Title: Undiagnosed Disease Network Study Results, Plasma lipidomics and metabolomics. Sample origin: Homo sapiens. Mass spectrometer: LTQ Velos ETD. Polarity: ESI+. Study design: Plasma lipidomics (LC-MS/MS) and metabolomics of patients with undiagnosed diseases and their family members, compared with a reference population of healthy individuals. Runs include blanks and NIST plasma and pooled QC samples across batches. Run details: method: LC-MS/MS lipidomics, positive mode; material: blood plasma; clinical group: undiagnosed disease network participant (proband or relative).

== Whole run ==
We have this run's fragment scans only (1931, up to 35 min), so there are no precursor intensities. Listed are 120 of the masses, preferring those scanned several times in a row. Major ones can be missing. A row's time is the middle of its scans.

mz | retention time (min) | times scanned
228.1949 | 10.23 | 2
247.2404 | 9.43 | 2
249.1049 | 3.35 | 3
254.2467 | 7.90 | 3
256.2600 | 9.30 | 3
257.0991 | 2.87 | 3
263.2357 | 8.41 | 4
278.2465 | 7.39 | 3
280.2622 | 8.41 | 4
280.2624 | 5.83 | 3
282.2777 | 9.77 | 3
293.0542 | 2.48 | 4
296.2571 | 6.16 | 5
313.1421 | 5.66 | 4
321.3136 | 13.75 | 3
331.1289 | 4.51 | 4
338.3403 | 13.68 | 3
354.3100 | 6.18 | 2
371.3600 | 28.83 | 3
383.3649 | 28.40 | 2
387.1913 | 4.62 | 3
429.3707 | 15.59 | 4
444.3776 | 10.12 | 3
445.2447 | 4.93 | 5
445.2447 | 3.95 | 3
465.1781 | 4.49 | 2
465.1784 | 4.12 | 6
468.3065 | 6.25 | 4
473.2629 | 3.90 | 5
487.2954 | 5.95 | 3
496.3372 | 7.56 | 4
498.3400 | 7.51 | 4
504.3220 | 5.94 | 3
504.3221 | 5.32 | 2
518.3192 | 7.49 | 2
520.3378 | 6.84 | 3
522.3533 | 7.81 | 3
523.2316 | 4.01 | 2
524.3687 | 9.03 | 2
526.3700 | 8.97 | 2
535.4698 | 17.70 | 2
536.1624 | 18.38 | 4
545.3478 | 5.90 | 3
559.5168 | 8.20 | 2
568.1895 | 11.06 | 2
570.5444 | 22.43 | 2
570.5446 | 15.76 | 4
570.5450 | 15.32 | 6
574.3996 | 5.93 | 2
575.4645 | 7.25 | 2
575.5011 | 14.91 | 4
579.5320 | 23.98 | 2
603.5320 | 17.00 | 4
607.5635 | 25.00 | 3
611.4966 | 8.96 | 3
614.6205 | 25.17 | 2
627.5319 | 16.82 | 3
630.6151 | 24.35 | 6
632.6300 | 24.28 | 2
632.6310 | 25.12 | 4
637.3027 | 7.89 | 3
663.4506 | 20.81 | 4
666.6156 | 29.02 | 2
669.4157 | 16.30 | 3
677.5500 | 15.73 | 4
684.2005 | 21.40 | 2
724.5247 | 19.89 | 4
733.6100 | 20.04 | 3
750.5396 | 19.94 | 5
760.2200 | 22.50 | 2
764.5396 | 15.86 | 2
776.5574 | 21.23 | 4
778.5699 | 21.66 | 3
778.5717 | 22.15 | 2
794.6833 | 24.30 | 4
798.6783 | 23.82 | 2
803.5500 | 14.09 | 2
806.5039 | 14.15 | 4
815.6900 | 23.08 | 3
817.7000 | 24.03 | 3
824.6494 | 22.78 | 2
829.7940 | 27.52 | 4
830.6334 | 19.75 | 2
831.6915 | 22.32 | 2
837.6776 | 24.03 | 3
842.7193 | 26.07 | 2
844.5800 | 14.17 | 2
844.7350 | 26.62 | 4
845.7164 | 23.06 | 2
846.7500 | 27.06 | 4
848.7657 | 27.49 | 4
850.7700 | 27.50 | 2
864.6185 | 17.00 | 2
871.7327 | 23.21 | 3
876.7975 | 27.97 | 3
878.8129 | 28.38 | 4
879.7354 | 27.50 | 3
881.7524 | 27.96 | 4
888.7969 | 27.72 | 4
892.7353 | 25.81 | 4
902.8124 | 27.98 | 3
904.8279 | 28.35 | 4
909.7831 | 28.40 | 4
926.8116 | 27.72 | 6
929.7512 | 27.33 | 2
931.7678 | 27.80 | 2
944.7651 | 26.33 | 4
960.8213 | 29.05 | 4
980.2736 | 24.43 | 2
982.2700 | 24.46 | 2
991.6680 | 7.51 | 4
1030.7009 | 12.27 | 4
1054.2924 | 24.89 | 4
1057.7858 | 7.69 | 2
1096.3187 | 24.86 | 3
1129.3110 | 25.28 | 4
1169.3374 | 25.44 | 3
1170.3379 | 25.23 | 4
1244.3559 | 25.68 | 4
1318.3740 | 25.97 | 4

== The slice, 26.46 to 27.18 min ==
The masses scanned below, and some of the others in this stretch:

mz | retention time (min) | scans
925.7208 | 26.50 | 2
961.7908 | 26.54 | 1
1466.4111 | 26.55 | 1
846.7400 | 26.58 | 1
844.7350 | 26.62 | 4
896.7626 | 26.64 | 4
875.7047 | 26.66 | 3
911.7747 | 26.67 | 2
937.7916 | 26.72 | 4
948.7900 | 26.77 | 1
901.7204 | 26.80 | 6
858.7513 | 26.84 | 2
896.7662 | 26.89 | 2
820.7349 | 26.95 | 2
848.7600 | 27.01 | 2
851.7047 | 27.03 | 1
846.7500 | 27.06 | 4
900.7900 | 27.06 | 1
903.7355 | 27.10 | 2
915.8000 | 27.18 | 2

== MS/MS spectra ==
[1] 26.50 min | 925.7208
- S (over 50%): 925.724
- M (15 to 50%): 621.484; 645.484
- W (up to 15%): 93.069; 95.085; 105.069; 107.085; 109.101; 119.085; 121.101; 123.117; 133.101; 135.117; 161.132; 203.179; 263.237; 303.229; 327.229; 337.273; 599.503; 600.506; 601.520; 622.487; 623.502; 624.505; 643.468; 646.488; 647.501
C59H98NaO6+; most likely C59H98O6 as [M+Na]+. No structure assigned. Likely class: Glycerolipids.
Peak assignments:
  95.085 C7H11+
  109.101 C8H13+
  119.085 C9H11+
  121.101 C9H13+
  263.237 C18H31O+
  327.229 C20H32NaO2+
  337.273 C21H37O3+
  599.503 C39H67O4+
  643.468 C41H64NaO4+
  925.724 C59H98NaO6+ precursor

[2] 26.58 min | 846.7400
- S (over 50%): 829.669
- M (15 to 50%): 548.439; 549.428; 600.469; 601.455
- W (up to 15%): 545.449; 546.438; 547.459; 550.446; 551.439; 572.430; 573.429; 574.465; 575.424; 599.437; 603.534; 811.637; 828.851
Best ion formula, uncertain: C53H98NO6+. The selected precursor is its M+2 isotope peak.

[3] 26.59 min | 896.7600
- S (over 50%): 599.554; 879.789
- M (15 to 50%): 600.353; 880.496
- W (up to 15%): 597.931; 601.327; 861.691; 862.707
Best ion formula, uncertain: C57H100NO6+. The selected precursor is its M+2 isotope peak.

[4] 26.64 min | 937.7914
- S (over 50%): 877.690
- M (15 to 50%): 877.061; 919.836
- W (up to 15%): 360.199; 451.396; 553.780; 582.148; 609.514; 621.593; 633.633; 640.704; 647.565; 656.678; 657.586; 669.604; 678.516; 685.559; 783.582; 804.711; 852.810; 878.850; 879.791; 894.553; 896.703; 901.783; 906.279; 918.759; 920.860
Best ion formula, uncertain: C59H105N2O6+. This ion alone may not settle the call.

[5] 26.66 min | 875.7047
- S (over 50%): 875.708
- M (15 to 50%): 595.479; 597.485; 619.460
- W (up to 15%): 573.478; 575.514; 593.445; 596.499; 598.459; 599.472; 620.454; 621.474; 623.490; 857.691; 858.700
Composition C55H96NaO6+; not identified further. This ion alone may not settle the call.

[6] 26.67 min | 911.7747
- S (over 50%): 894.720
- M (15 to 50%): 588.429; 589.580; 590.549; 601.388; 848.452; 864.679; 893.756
Best ion formula, uncertain: C57H103N2O6+. This ion alone may not settle the call.

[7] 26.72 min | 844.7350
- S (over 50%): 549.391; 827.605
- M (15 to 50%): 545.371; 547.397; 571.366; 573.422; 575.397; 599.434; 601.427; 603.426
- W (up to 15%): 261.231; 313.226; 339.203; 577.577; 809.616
Best ion formula, uncertain: C53H98NO6+. Much of the strong signal is not assigned to this ion.

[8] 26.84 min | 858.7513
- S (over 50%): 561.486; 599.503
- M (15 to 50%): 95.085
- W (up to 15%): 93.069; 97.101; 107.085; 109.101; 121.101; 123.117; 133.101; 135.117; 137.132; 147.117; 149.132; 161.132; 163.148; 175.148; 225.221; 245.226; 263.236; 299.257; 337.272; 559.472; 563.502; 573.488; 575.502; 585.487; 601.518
triacylglycerol; TG 51:4; C54H96O6; [M+NH4]+.
Peak assignments:
  95.085 C7H11+
  109.101 C8H13+
  121.101 C9H13+
  123.117 C9H15+
  135.117 C10H15+
  137.132 C10H17+
  149.132 C11H17+
  225.221 C15H29O+
  245.226 C18H29+
  263.236 C18H31O+
  559.472 C36H63O4+
  561.486 C36H65O4+
  563.502 C36H67O4+
  575.502 C37H67O4+
  585.487 C38H65O4+
  599.503 C39H67O4+
  601.518 C39H69O4+

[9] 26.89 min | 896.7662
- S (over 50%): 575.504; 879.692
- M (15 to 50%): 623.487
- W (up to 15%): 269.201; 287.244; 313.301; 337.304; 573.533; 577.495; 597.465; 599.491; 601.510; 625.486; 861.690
Composition C57H102NO6+; not identified further.
Peak assignments:
  575.504 C40H65NO+•
  599.491 C38H65NO4+•
  623.487 C40H65NO4+•

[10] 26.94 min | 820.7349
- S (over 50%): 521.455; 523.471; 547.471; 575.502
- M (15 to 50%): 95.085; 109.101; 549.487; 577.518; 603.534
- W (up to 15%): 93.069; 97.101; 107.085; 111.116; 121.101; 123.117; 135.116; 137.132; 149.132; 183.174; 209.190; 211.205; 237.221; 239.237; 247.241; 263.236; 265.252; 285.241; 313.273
triacylglycerol; TG 48:2; C51H94O6; [M+NH4]+. Only the total of carbons and double bonds is known.
Peak assignments:
  95.085 C7H11+
  97.101 C7H13+
  109.101 C8H13+
  111.116 C8H15+
  121.101 C9H13+
  123.117 C9H15+
  135.116 C10H15+
  137.132 C10H17+
  149.132 C11H17+
  211.205 C14H27O+
  237.221 C16H29O+
  239.237 C16H31O+
  247.241 C18H31+
  263.236 C18H31O+
  265.252 C18H33O+
  313.273 C19H37O3+
  521.455 C33H61O4+
  523.471 C33H63O4+
  547.471 C35H63O4+
  549.487 C35H65O4+
  575.502 C37H67O4+
  577.518 C37H69O4+
  603.534 C39H71O4+

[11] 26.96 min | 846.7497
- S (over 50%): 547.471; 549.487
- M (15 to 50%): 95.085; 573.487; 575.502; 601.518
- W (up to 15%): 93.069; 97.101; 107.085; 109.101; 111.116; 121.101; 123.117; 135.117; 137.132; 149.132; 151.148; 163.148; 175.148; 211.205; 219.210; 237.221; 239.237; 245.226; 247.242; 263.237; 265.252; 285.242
Lipid: TG 50:3 (C53H96O6, [M+NH4]+). Only the total of carbons and double bonds is known.
Peak assignments:
  93.069 C7H9+
  95.085 C7H11+
  97.101 C7H13+
  109.101 C8H13+
  111.116 C8H15+
  121.101 C9H13+
  123.117 C9H15+
  135.117 C10H15+
  137.132 C10H17+
  149.132 C11H17+
  211.205 C14H27O+
  237.221 C16H29O+
  263.237 C18H31O+
  265.252 C18H33O+
  547.471 C35H63O4+
  549.487 C35H65O4+
  573.487 C37H65O4+
  575.502 C37H67O4+
  601.518 C39H69O4+

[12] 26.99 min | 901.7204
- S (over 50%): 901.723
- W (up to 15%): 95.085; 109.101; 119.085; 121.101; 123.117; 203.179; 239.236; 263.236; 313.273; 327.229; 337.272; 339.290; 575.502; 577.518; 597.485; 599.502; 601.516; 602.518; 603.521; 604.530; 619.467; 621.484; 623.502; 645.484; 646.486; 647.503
C57H98NaO6+; most likely C57H98O6 as [M+Na]+. No structure assigned. Likely class: Glycerolipids.
Peak assignments:
  95.085 C7H11+
  109.101 C8H13+
  119.085 C9H11+
  121.101 C9H13+
  123.117 C9H15+
  203.179 C15H23+
  239.236 C16H31O+
  263.236 C18H31O+
  313.273 C19H37O3+
  327.229 C20H32NaO2+
  337.272 C21H37O3+
  577.518 C37H69O4+
  619.467 C39H64NaO4+
  621.484 C39H66NaO4+
  645.484 C41H66NaO4+
  647.503 C43H67O4+
  901.723 C57H98NaO6+ precursor

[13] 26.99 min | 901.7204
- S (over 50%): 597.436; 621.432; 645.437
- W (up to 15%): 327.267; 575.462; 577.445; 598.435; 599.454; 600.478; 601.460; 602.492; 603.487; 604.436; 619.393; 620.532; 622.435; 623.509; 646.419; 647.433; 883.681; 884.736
Composition C57H98NaO6+; not identified further. A better scan would help confirm this.

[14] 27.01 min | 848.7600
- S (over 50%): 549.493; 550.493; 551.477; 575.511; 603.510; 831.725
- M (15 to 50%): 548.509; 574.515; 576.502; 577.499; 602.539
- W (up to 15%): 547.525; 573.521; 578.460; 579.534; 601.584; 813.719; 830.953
Best ion formula, uncertain: C53H100NO6+. The selected precursor is its M+2 isotope peak.

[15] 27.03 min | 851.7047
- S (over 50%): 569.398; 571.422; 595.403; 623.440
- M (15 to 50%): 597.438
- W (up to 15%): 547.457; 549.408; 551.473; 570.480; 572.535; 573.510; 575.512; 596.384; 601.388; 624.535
Appears at about the same time as scan 11, and the two masses fit one molecule, C53H96O6, as [M+NH4]+ there and [M+Na]+ here. So this ion is probably C53H96NaO6+.

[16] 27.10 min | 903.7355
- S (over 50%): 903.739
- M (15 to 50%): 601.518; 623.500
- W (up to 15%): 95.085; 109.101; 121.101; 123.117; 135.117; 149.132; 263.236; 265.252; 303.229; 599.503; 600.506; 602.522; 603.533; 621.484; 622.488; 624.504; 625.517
C57H100NaO6+; most likely C57H100O6 as [M+Na]+. No structure assigned.
Peak assignments:
  95.085 C7H11+
  109.101 C8H13+
  121.101 C9H13+
  123.117 C9H15+
  263.236 C18H31O+
  265.252 C18H33O+
  303.229 C18H32NaO2+
  599.503 C39H67O4+
  601.518 C39H69O4+
  903.739 C57H100NaO6+ precursor

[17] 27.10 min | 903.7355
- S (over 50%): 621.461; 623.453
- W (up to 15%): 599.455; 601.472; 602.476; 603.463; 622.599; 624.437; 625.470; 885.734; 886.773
Composition C57H100NaO6+; not identified further. A better scan would help confirm this.

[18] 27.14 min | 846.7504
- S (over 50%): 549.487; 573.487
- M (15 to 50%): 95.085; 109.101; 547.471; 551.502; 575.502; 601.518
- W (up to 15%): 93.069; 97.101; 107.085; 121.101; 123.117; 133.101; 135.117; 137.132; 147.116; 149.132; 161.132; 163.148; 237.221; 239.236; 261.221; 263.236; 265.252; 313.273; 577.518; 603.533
Level 3: TG 50:3 | C53H96O6 | [M+NH4]+. Sum composition; the individual chains are not resolved.
Peak assignments:
  93.069 C7H9+
  95.085 C7H11+
  97.101 C7H13+
  107.085 C8H11+
  109.101 C8H13+
  121.101 C9H13+
  123.117 C9H15+
  135.117 C10H15+
  137.132 C10H17+
  149.132 C11H17+
  163.148 C12H19+
  237.221 C16H29O+
  239.236 C16H31O+
  261.221 C18H29O+
  263.236 C18H31O+
  265.252 C18H33O+
  313.273 C19H37O3+
  547.471 C35H63O4+
  549.487 C35H65O4+
  551.502 C35H67O4+
  573.487 C37H65O4+
  575.502 C37H67O4+
  577.518 C37H69O4+
  601.518 C39H69O4+
  603.533 C39H71O4+

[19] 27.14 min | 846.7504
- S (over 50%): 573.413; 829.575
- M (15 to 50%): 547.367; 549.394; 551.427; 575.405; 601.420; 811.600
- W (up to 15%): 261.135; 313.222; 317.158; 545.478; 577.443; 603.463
Best ion formula, uncertain: C53H100NO6+. Much of the strong signal is not assigned to this ion.

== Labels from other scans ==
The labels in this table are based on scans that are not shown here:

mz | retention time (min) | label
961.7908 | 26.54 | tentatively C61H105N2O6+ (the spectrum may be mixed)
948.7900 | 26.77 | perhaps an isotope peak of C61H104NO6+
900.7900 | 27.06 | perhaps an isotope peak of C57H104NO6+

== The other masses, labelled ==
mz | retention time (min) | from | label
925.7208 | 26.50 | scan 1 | probably C59H98O6 [M+Na]+
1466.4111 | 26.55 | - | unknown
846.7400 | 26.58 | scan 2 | perhaps an isotope peak of C53H98NO6+
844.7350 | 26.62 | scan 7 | tentatively C53H98NO6+ (the spectrum may be mixed)
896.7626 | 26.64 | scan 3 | perhaps an isotope peak of C57H100NO6+
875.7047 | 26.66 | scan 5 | probably C55H96NaO6+
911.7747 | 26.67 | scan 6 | tentatively C57H103N2O6+
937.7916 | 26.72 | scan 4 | tentatively C59H105N2O6+
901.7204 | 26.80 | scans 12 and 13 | probably C57H98O6 [M+Na]+
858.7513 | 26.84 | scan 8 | TG 51:4, C54H96O6 [M+NH4]+
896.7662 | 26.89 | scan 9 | C57H102NO6+
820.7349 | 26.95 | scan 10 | TG 48:2, C51H94O6 [M+NH4]+
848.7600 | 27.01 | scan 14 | perhaps an isotope peak of C53H100NO6+
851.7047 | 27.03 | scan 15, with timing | probably [M+Na]+ of the molecule that gives 846.7500 (TG 50:3)
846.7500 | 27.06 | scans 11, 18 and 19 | TG 50:3, C53H96O6 [M+NH4]+
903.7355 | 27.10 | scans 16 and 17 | probably C57H100O6 [M+Na]+
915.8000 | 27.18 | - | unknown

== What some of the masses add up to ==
- At 27.06 min, 2 masses probably come from one molecule, TG 50:3 (C53H96O6): 846.7500 [M+NH4]+ and 851.7047 [M+Na]+.